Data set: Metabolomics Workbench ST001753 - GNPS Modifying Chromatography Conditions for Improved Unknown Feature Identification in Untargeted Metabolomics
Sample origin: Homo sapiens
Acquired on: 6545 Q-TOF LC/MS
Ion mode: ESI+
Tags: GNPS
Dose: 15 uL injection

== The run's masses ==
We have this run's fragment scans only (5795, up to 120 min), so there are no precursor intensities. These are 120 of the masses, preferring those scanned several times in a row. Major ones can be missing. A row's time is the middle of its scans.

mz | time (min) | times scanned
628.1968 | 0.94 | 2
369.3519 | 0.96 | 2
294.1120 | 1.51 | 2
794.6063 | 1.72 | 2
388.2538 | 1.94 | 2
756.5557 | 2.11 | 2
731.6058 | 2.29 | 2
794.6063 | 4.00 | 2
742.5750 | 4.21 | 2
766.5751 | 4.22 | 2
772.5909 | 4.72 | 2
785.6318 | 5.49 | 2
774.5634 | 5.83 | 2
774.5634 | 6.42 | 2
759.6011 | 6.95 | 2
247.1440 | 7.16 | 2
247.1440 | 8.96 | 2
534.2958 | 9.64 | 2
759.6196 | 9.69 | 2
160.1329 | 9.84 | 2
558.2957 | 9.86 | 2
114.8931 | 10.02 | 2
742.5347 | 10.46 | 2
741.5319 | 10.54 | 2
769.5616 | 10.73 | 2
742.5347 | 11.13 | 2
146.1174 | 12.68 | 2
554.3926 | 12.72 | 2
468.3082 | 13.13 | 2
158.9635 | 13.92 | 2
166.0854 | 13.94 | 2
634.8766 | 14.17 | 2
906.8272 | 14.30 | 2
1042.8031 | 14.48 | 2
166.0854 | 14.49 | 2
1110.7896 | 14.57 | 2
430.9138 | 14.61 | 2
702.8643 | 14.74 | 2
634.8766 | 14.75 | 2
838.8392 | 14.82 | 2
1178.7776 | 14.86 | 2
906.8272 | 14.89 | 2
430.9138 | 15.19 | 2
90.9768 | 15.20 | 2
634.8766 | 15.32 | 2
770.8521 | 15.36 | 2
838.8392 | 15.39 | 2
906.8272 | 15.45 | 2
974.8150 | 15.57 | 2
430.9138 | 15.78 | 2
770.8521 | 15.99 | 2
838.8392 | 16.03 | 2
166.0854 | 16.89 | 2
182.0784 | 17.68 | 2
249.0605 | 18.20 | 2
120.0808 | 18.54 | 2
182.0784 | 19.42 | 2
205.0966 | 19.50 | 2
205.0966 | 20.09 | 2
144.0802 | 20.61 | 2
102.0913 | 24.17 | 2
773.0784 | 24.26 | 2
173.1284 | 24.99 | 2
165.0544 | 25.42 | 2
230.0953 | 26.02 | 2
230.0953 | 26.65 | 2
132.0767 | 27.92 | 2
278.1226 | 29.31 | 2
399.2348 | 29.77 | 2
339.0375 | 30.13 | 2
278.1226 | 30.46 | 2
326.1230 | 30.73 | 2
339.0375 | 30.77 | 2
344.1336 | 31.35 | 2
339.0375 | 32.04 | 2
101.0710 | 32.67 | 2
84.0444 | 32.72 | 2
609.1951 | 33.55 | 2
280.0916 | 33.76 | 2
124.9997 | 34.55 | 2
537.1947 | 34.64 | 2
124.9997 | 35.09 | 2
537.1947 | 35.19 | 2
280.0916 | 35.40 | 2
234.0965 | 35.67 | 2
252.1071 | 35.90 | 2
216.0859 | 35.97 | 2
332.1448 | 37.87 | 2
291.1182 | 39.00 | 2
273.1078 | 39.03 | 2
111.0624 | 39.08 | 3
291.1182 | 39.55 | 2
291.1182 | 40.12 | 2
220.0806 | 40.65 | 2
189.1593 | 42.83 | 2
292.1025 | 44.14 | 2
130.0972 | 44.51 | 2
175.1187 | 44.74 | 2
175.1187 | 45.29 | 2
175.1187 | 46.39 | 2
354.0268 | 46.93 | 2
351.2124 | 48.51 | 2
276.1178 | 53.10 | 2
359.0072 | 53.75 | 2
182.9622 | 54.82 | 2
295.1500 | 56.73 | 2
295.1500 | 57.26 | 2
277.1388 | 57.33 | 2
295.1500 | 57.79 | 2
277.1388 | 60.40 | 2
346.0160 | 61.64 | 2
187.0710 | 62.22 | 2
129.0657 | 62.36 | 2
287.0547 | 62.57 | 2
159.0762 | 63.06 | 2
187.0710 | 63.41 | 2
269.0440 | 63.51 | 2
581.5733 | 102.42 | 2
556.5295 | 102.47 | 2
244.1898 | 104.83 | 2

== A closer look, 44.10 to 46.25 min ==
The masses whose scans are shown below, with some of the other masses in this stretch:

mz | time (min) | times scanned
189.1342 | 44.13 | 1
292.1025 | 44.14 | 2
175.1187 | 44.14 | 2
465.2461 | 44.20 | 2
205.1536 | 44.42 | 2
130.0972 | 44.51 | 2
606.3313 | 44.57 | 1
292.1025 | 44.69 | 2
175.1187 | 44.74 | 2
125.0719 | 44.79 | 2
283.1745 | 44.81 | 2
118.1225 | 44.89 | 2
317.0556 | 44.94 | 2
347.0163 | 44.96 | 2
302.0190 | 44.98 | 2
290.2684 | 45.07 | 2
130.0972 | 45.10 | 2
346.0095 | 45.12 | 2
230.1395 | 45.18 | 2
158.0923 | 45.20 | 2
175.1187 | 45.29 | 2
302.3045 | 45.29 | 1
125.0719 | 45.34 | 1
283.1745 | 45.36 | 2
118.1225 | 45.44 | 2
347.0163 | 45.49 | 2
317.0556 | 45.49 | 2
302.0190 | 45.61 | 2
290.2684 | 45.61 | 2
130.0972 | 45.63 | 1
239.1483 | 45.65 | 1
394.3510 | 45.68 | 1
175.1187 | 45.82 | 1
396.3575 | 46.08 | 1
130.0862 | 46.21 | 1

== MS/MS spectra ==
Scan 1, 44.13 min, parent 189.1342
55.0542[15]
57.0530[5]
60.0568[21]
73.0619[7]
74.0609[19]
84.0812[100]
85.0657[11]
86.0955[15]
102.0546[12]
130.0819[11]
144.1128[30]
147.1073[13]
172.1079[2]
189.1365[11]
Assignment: Level 3: C7H16N4O2 | [M+H]+ | Homoarginine or isomer | NC(N)=NCCCCC(N)C(=O)O. Compound class: Carboxylic acids and derivatives.
Peak assignments:
- 189.1365 C7H17N4O2+ (precursor)
- 172.1079 C7H14N3O2+ (loss of NH3)
- 144.1128 C6H14N3O+ (loss of CH3NO)
- 86.0955 C5H12N+
- 85.0657 C5H9O+
- 84.0812 C5H10N+
- 55.0542 C4H7+

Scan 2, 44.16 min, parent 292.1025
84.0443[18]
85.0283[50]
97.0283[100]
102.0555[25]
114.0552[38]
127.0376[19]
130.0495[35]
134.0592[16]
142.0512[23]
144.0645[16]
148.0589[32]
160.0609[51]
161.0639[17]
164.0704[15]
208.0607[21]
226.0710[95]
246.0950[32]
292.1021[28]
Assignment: The ion is C11H18NO8+. Likely class: Carboxylic acids and derivatives.
Peak assignments:
- 292.1021 C11H18NO8+ (precursor)
- 226.0710 C10H12NO5+
- 208.0607 C10H10NO4+
- 164.0704 C9H10NO2+
- 160.0609 C6H10NO4+
- 144.0645 C6H10NO3+
- 134.0592 C8H8NO+
- 130.0495 C5H8NO3+
- 114.0552 C5H8NO2+
- 102.0555 C4H8NO2+
- 97.0283 C5H5O2+
- 85.0283 C4H5O2+
- 84.0443 C4H6NO+

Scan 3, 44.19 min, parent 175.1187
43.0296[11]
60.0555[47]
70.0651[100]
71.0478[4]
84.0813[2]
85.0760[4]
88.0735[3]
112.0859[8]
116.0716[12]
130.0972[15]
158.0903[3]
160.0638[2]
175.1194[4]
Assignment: [M+H]+ of Arginine (C6H14N4O2); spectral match. N=C(N)NCCCC(N)C(=O)O. Belongs to Organic acids and derivatives / Carboxylic acids and derivatives.
Peak assignments:
- 175.1194 C6H15N4O2+ (precursor)
- 130.0972 C5H12N3O+ (loss of CH3NO)
- 116.0716 C5H10NO2+ (loss of CH5N3)
- 112.0859 C5H10N3+ (loss of CH5NO2)
- 70.0651 C4H8N+

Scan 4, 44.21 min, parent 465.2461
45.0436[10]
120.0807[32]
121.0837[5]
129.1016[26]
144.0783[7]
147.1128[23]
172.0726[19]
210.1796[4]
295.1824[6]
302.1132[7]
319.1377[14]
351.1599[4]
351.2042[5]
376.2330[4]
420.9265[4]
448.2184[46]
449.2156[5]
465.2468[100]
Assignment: Ion C21H33N6O6+, likely [M+H]+ of C21H32N6O6; structure open. Likely class: Polypeptides.
Structure candidates for C21H32N6O6 [M+H]+, most likely first:
- NCCCCC(NC(=O)C(Cc1ccccc1)NC(=O)CNC(=O)C(N)CC(N)=O)C(=O)O (in silico) 0.21
- other 0.79
Peak assignments:
- 465.2468 C21H33N6O6+ (precursor)
- 449.2156 C20H29N6O6+ (loss of CH4)
- 448.2184 C21H30N5O6+ (loss of NH3)
- 376.2330 C19H30N5O3+ (loss of C2H3NO3)
- 302.1132 C15H16N3O4+
- 147.1128 C6H15N2O2+
- 129.1016 C6H13N2O+
- 120.0807 C8H10N+

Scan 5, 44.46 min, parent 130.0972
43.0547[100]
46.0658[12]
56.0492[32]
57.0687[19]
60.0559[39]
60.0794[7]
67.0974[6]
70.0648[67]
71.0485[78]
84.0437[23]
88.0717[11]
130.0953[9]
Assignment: Ion C5H12N3O+, likely [M+H]+ of C5H11N3O; structure open.
Structure candidates, most likely first:
- 4-guanidinobutanal, N=C(N)NCCCC=O as [M+H]+ 0.34
- 1-(diaminomethylidene)pyrrolidin-1-ium-2-ol, NC(N)=[N+]1CCCC1O as [M+H]+ 0.11
- other 0.55
Peak assignments:
- 84.0437 C4H6NO+ (loss of CH6N2)
- 71.0485 C4H7O+ (loss of CH5N3)
- 70.0648 C4H8N+ (loss of CH4N2O)
- 56.0492 C3H6N+ (loss of C2H6N2O)
- 46.0658 C2H8N+ (loss of C3H4N2O)
- 43.0547 C3H7+ (loss of C2H5N3O)

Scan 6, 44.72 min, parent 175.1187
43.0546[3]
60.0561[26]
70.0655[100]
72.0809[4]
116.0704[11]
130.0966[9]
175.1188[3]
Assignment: [M+H]+ of Arginine (C6H14N4O2); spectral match. N=C(N)NCCCC(N)C(=O)O. Compound class: Organic acids and derivatives > Carboxylic acids and derivatives.
Peak assignments:
- 175.1188 C6H15N4O2+ (precursor)
- 130.0966 C5H12N3O+ (loss of CH3NO)
- 116.0704 C5H10NO2+ (loss of CH5N3)
- 72.0809 C4H10N+
- 70.0655 C4H8N+

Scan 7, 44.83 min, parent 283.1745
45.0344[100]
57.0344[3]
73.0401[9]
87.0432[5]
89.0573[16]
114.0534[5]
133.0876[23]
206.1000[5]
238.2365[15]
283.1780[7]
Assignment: Tentatively Hexaethylene glycol, OCCOCCOCCOCCOCCOCCO (C12H26O7, [M+H]+). The call may need more than this one scan.
Structure candidates for C12H26O7 [M+H]+, most likely first:
- Hexaethylene glycol, OCCOCCOCCOCCOCCOCCO 0.60
- other 0.40
Peak assignments:
- 283.1780 C12H27O7+ (precursor)
- 87.0432 C4H7O2+
- 45.0344 C2H5O+

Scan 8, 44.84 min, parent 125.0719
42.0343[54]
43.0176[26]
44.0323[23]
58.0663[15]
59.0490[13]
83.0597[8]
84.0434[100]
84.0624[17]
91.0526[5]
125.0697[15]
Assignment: Small ions: 83.0597 C4H7N2+, 43.0176 C2H3O+, 42.0343 C2H4N+.

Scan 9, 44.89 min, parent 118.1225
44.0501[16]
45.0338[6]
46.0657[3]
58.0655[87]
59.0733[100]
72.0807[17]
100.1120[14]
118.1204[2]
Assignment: Likely N,N-Diethylethanolamine, CCN(CC)CCO (C6H15NO, [M+H]+). Likely class: Organonitrogen compounds.
Structure candidates for C6H15NO [M+H]+, most likely first:
- N,N-Diethylethanolamine, CCN(CC)CCO 0.80
- other 0.20
Peak assignments:
- 100.1120 C6H14N+ (loss of H2O)
- 72.0807 C4H10N+ (loss of C2H6O)
- 58.0655 C3H8N+ (loss of C3H8O)
- 45.0338 C2H5O+ (loss of C4H11N)
- 44.0501 C2H6N+ (loss of C4H10O)

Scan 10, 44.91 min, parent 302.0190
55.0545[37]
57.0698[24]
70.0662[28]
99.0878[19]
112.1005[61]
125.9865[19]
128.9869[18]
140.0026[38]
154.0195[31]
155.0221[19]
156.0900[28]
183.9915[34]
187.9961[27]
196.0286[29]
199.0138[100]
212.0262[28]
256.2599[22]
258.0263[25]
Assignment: Losses from the precursor: C6H8O6 to 125.9865. Small ions: 70.0662 C4H8N+, 57.0698 C4H9+, 55.0545 C4H7+.

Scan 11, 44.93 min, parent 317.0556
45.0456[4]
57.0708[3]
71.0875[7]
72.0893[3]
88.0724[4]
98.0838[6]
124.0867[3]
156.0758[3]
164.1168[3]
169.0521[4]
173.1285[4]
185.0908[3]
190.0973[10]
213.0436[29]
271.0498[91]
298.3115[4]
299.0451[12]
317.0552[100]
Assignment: Losses from the precursor: H2O to 299.0451, CH2O2 to 271.0498.

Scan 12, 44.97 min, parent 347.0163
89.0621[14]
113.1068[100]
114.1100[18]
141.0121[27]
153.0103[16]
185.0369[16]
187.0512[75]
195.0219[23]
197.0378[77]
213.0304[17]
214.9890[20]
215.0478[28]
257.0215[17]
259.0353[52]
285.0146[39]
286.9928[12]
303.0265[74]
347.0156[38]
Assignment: Best ion formula, uncertain: C12H7ClF3N4O3+. A better scan would help confirm this.
Peak assignments:
- 347.0156 C12H7ClF3N4O3+ (precursor)
- 303.0265 C11H7ClF3N4O+ (loss of CO2)
- 286.9928 C10H3ClF3N4O+ (loss of C2H4O2)
- 285.0146 C11H5ClF3N4+ (loss of CH2O3)
- 257.0215 C12H6ClN4O+
- 215.0478 C11H6FN3O+•
- 187.0512 C10H7N2O2+

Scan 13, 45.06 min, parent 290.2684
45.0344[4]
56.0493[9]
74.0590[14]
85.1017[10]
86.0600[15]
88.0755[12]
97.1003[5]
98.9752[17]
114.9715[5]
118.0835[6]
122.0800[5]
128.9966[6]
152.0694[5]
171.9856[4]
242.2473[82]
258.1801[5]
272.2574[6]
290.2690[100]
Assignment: [M+H]+ of C16H35NO3; a weak lead is N,N-bis(2-hydroxyethyl)dodecan-1-amine oxide, CCCCCCCCCCCC[N+]([O-])(CCO)CCO or something close to it. Likely class: Organonitrogen compounds.
Peak assignments:
- 290.2690 C16H36NO3+ (precursor)
- 272.2574 C16H34NO2+ (loss of H2O)
- 242.2473 C15H32NO+ (loss of CH4O2)
- 97.1003 C7H13+
- 88.0755 C4H10NO+
- 86.0600 C4H8NO+
- 85.1017 C6H13+
- 74.0590 C3H8NO+
- 56.0493 C3H6N+
- 45.0344 C2H5O+

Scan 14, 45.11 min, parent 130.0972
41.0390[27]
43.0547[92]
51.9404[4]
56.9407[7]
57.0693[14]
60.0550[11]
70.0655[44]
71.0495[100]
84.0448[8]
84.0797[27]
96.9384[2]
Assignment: Ion C5H12N3O+, likely [M+H]+ of C5H11N3O; structure open.
Structure candidates, most likely first:
- 4-guanidinobutanal, N=C(N)NCCCC=O as [M+H]+ 0.34
- 1-(diaminomethylidene)pyrrolidin-1-ium-2-ol, NC(N)=[N+]1CCCC1O as [M+H]+ 0.11
- other 0.55
Peak assignments:
- 84.0448 C4H6NO+ (loss of CH6N2)
- 71.0495 C4H7O+ (loss of CH5N3)
- 70.0655 C4H8N+ (loss of CH4N2O)
- 57.0693 C4H9+ (loss of CH3N3O)
- 43.0547 C3H7+ (loss of C2H5N3O)
- 41.0390 C3H5+ (loss of C2H7N3O)

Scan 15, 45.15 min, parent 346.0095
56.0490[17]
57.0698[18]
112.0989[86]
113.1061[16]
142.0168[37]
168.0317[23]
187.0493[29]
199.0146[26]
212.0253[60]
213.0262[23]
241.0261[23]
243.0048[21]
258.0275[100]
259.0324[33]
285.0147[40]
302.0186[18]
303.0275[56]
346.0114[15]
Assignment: Losses from the precursor: CO2 to 302.0186. Small ions: 57.0698 C4H9+, 56.0490 C3H6N+.

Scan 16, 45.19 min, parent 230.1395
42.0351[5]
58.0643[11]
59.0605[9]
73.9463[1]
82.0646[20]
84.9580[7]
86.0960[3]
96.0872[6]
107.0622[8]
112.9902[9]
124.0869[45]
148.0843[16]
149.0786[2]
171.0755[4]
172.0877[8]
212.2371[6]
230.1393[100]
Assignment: The ion is C12H16N5+. Likely class: Diazines. A better scan would help confirm this.
Peak assignments:
- 230.1393 C12H16N5+ (precursor)
- 172.0877 C10H10N3+ (loss of C2H6N2)
- 124.0869 C6H10N3+
- 86.0960 C5H12N+
- 82.0646 C5H8N+
- 59.0605 C2H7N2+
- 58.0643 C3H8N+

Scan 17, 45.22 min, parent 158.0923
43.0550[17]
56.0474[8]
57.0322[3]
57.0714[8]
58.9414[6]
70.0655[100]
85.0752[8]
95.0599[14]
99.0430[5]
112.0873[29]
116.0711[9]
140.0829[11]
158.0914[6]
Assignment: Ion C6H12N3O2+, likely [M+H]+ of C6H11N3O2; structure open. Likely class: Carboxylic acids and derivatives.
Structure candidates for C6H11N3O2 [M+H]+, most likely first:
- 2-amino-5-(cyanoamino)pentanoic acid, N#CNCCCC(N)C(=O)O 0.30
- NC1=NCCCC(C(=O)O)N1 0.23
- 2-amino-2-(propyliminomethylimino)acetic acid, CCCN=CN=C(N)C(=O)O 0.04
- other 0.43
Peak assignments:
- 158.0914 C6H12N3O2+ (precursor)
- 116.0711 C5H10NO2+ (loss of CH2N2)
- 112.0873 C5H10N3+ (loss of CH2O2)
- 95.0599 C5H7N2+ (loss of CH5NO2)
- 85.0752 C4H9N2+ (loss of C2H3NO2)
- 70.0655 C4H8N+ (loss of C2H4N2O2)
- 43.0550 C3H7+

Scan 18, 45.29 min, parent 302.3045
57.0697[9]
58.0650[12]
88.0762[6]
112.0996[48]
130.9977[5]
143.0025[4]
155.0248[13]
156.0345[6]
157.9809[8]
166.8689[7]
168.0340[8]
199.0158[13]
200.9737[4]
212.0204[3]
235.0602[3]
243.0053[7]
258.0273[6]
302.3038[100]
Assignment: Best ion formula, uncertain: C18H40NO2+.

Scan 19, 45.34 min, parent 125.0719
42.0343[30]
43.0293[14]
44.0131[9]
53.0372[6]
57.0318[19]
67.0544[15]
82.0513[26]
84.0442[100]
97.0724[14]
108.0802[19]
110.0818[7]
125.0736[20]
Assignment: Small ions: 84.0442 C4H6NO+, 67.0544 C5H7+, 42.0343 C2H4N+.

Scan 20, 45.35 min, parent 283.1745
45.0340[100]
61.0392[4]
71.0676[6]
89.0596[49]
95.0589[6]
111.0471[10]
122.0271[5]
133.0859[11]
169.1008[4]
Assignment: Tentatively Hexaethylene glycol, OCCOCCOCCOCCOCCOCCO (C12H26O7, [M+H]+). Likely class: Organooxygen compounds.
Structure candidates for C12H26O7 [M+H]+, most likely first:
- Hexaethylene glycol, OCCOCCOCCOCCOCCOCCO 0.68
- other 0.32
Peak assignments:
- 133.0859 C6H13O3+
- 89.0596 C4H9O2+
- 45.0340 C2H5O+

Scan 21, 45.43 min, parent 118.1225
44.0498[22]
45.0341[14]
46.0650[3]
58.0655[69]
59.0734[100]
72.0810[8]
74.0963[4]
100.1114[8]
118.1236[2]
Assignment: Likely N,N-Diethylethanolamine, CCN(CC)CCO (C6H15NO, [M+H]+). Likely class: Organonitrogen compounds.
Structure candidates for C6H15NO [M+H]+, most likely first:
- N,N-Diethylethanolamine, CCN(CC)CCO 0.80
- other 0.20
Peak assignments:
- 118.1236 C6H16NO+ (precursor)
- 100.1114 C6H14N+ (loss of H2O)
- 74.0963 C4H12N+ (loss of C2H4O)
- 72.0810 C4H10N+ (loss of C2H6O)
- 58.0655 C3H8N+ (loss of C3H8O)
- 45.0341 C2H5O+ (loss of C4H11N)
- 44.0498 C2H6N+ (loss of C4H10O)

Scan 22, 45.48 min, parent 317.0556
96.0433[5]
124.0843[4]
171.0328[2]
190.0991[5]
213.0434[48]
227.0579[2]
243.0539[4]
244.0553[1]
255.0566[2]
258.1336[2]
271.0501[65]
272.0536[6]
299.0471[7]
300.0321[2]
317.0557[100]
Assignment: Losses from the precursor: CH2O2 to 271.0501. Ranked ion formulas (unconfirmed): C13H14N2NaO4S+, score 0.16.

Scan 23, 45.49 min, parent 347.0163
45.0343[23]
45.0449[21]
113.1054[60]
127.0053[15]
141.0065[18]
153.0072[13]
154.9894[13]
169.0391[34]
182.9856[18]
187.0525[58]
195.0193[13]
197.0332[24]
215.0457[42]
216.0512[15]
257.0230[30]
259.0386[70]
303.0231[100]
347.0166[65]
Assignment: Small ions: 45.0343 C2H5O+.

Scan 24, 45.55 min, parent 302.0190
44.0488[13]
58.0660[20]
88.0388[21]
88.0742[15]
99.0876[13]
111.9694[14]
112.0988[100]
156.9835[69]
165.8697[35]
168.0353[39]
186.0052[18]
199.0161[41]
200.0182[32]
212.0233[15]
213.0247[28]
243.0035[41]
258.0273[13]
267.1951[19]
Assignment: Small ions: 88.0388 C3H6NO2+, 58.0660 C3H8N+, 44.0488 C2H6N+.

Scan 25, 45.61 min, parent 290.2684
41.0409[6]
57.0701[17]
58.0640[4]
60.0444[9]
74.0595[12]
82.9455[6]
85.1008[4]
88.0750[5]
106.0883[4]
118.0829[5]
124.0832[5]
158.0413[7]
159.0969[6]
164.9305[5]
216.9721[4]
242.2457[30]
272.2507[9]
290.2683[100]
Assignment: Ion C16H36NO3+, likely [M+H]+ of C16H35NO3; structure open.

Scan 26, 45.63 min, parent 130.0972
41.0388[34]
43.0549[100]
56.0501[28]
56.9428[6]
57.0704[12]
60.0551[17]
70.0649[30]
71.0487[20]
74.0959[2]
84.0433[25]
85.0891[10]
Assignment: Ion C5H12N3O+, likely [M+H]+ of C5H11N3O; structure open.
Structure candidates, most likely first:
- 4-guanidinobutanal, N=C(N)NCCCC=O as [M+H]+ 0.34
- 1-(diaminomethylidene)pyrrolidin-1-ium-2-ol, NC(N)=[N+]1CCCC1O as [M+H]+ 0.11
- other 0.55
Peak assignments:
- 84.0433 C4H6NO+ (loss of CH6N2)
- 71.0487 C4H7O+ (loss of CH5N3)
- 70.0649 C4H8N+ (loss of CH4N2O)
- 57.0704 C4H9+ (loss of CH3N3O)
- 56.0501 C3H6N+ (loss of C2H6N2O)
- 43.0549 C3H7+ (loss of C2H5N3O)
- 41.0388 C3H5+ (loss of C2H7N3O)

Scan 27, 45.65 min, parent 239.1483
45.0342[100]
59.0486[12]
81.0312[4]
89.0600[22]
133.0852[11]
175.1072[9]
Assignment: Likely pentaethylene glycol, OCCOCCOCCOCCOCCO or a close isomer (C10H22O6, [M+H]+). Likely class: Organooxygen compounds.
Structure candidates for C10H22O6 [M+H]+, most likely first:
- pentaethylene glycol, OCCOCCOCCOCCOCCO 0.37
- other 0.63
Peak assignments:
- 133.0852 C6H13O3+
- 89.0600 C4H9O2+
- 59.0486 C3H7O+
- 45.0342 C2H5O+

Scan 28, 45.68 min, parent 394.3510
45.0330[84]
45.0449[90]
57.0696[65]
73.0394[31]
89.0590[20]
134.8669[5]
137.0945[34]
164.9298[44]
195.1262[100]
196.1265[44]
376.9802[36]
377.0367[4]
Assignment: Best ion formula, uncertain: C21H48NO5+. The call may need more than this one scan.

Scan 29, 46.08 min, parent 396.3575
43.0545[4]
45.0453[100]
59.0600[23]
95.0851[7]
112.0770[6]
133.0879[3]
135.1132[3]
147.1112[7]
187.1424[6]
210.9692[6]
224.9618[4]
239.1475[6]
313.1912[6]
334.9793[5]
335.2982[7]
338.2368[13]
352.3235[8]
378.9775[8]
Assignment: Small ions: 95.0851 C7H11+, 59.0600 C2H7N2+. Ranked ion formulas (unconfirmed): C23H46N3O2+, score 0.18.

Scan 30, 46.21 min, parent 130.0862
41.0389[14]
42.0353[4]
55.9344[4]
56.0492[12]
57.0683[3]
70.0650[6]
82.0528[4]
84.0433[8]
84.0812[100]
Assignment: Ion C6H12NO2+, likely [M+H]+ of C6H11NO2; structure open. Likely class: Carboxylic acids and derivatives.
Structure candidates for C6H11NO2 [M+H]+, most likely first:
- Pipecolic acid, O=C(O)C1CCCCN1 0.18
- cycloleucine, NC1(C(=O)O)CCCC1 0.04
- N-Methyl-L-proline, CN1CCCC1C(=O)O 0.04
- other 0.74
Peak assignments:
- 84.0812 C5H10N+ (loss of CH2O2)
- 84.0433 C4H6NO+ (loss of C2H6O)
- 70.0650 C4H8N+ (loss of C2H4O2)
- 56.0492 C3H6N+ (loss of C3H6O2)
- 41.0389 C3H5+ (loss of C3H7NO2)

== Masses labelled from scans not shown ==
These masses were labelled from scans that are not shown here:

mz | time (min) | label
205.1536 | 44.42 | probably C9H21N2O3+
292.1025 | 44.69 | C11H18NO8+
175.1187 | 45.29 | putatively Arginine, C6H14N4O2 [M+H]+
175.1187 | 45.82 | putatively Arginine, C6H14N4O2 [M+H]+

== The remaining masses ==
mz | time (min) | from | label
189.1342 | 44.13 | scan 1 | tentatively Homoarginine or an isomer, C7H16N4O2 [M+H]+
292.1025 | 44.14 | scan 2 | C11H18NO8+
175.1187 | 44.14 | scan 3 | putatively Arginine, C6H14N4O2 [M+H]+
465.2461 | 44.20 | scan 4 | probably C21H32N6O6 [M+H]+
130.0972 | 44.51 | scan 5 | probably C5H11N3O [M+H]+
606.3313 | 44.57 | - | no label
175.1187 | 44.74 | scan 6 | putatively Arginine, C6H14N4O2 [M+H]+
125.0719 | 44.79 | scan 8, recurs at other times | no label (perhaps background, or a peak's tail)
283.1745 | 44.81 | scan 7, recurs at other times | tentatively Hexaethylene glycol, C12H26O7 [M+H]+, usually a lab contaminant (perhaps background, or a peak's tail)
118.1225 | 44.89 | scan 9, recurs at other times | likely N,N-Diethylethanolamine, C6H15NO [M+H]+, usually a lab contaminant (perhaps background, or a peak's tail)
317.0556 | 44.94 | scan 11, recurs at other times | no label (perhaps background, or a peak's tail)
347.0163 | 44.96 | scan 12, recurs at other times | tentatively C12H7ClF3N4O3+ (perhaps background, or a peak's tail)
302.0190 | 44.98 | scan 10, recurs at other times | no label (perhaps background, or a peak's tail)
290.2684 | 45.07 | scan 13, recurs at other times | tentatively N,N-bis(2-hydroxyethyl)dodecan-1-amine oxide or an isomer, C16H35NO3 [M+H]+, usually a lab contaminant (perhaps background, or a peak's tail)
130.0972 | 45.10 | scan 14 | probably C5H11N3O [M+H]+
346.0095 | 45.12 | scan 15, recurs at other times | no label (perhaps background, or a peak's tail)
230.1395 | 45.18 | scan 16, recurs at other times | probably C12H16N5+ (perhaps background, or a peak's tail)
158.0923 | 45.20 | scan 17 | probably C6H11N3O2 [M+H]+
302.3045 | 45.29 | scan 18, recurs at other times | tentatively C18H40NO2+ (perhaps background, or a peak's tail)
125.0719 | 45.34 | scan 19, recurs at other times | no label (perhaps background, or a peak's tail)
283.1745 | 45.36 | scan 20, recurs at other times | tentatively Hexaethylene glycol, C12H26O7 [M+H]+, usually a lab contaminant (perhaps background, or a peak's tail)
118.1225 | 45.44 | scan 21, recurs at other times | likely N,N-Diethylethanolamine, C6H15NO [M+H]+, usually a lab contaminant (perhaps background, or a peak's tail)
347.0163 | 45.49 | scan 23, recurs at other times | no label (perhaps background, or a peak's tail)
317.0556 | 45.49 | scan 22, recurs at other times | no label (perhaps background, or a peak's tail)
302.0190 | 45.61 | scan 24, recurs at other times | no label (perhaps background, or a peak's tail)
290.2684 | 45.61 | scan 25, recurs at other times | probably C16H35NO3 [M+H]+ (perhaps background, or a peak's tail)
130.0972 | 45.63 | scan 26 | probably C5H11N3O [M+H]+
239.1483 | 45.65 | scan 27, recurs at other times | likely pentaethylene glycol or an isomer, C10H22O6 [M+H]+, usually a lab contaminant (perhaps background, or a peak's tail)
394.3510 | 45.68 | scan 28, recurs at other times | tentatively C21H48NO5+ (perhaps background, or a peak's tail)
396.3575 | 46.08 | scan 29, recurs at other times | no label (perhaps background, or a peak's tail)
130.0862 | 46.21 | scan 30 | probably C6H11NO2 [M+H]+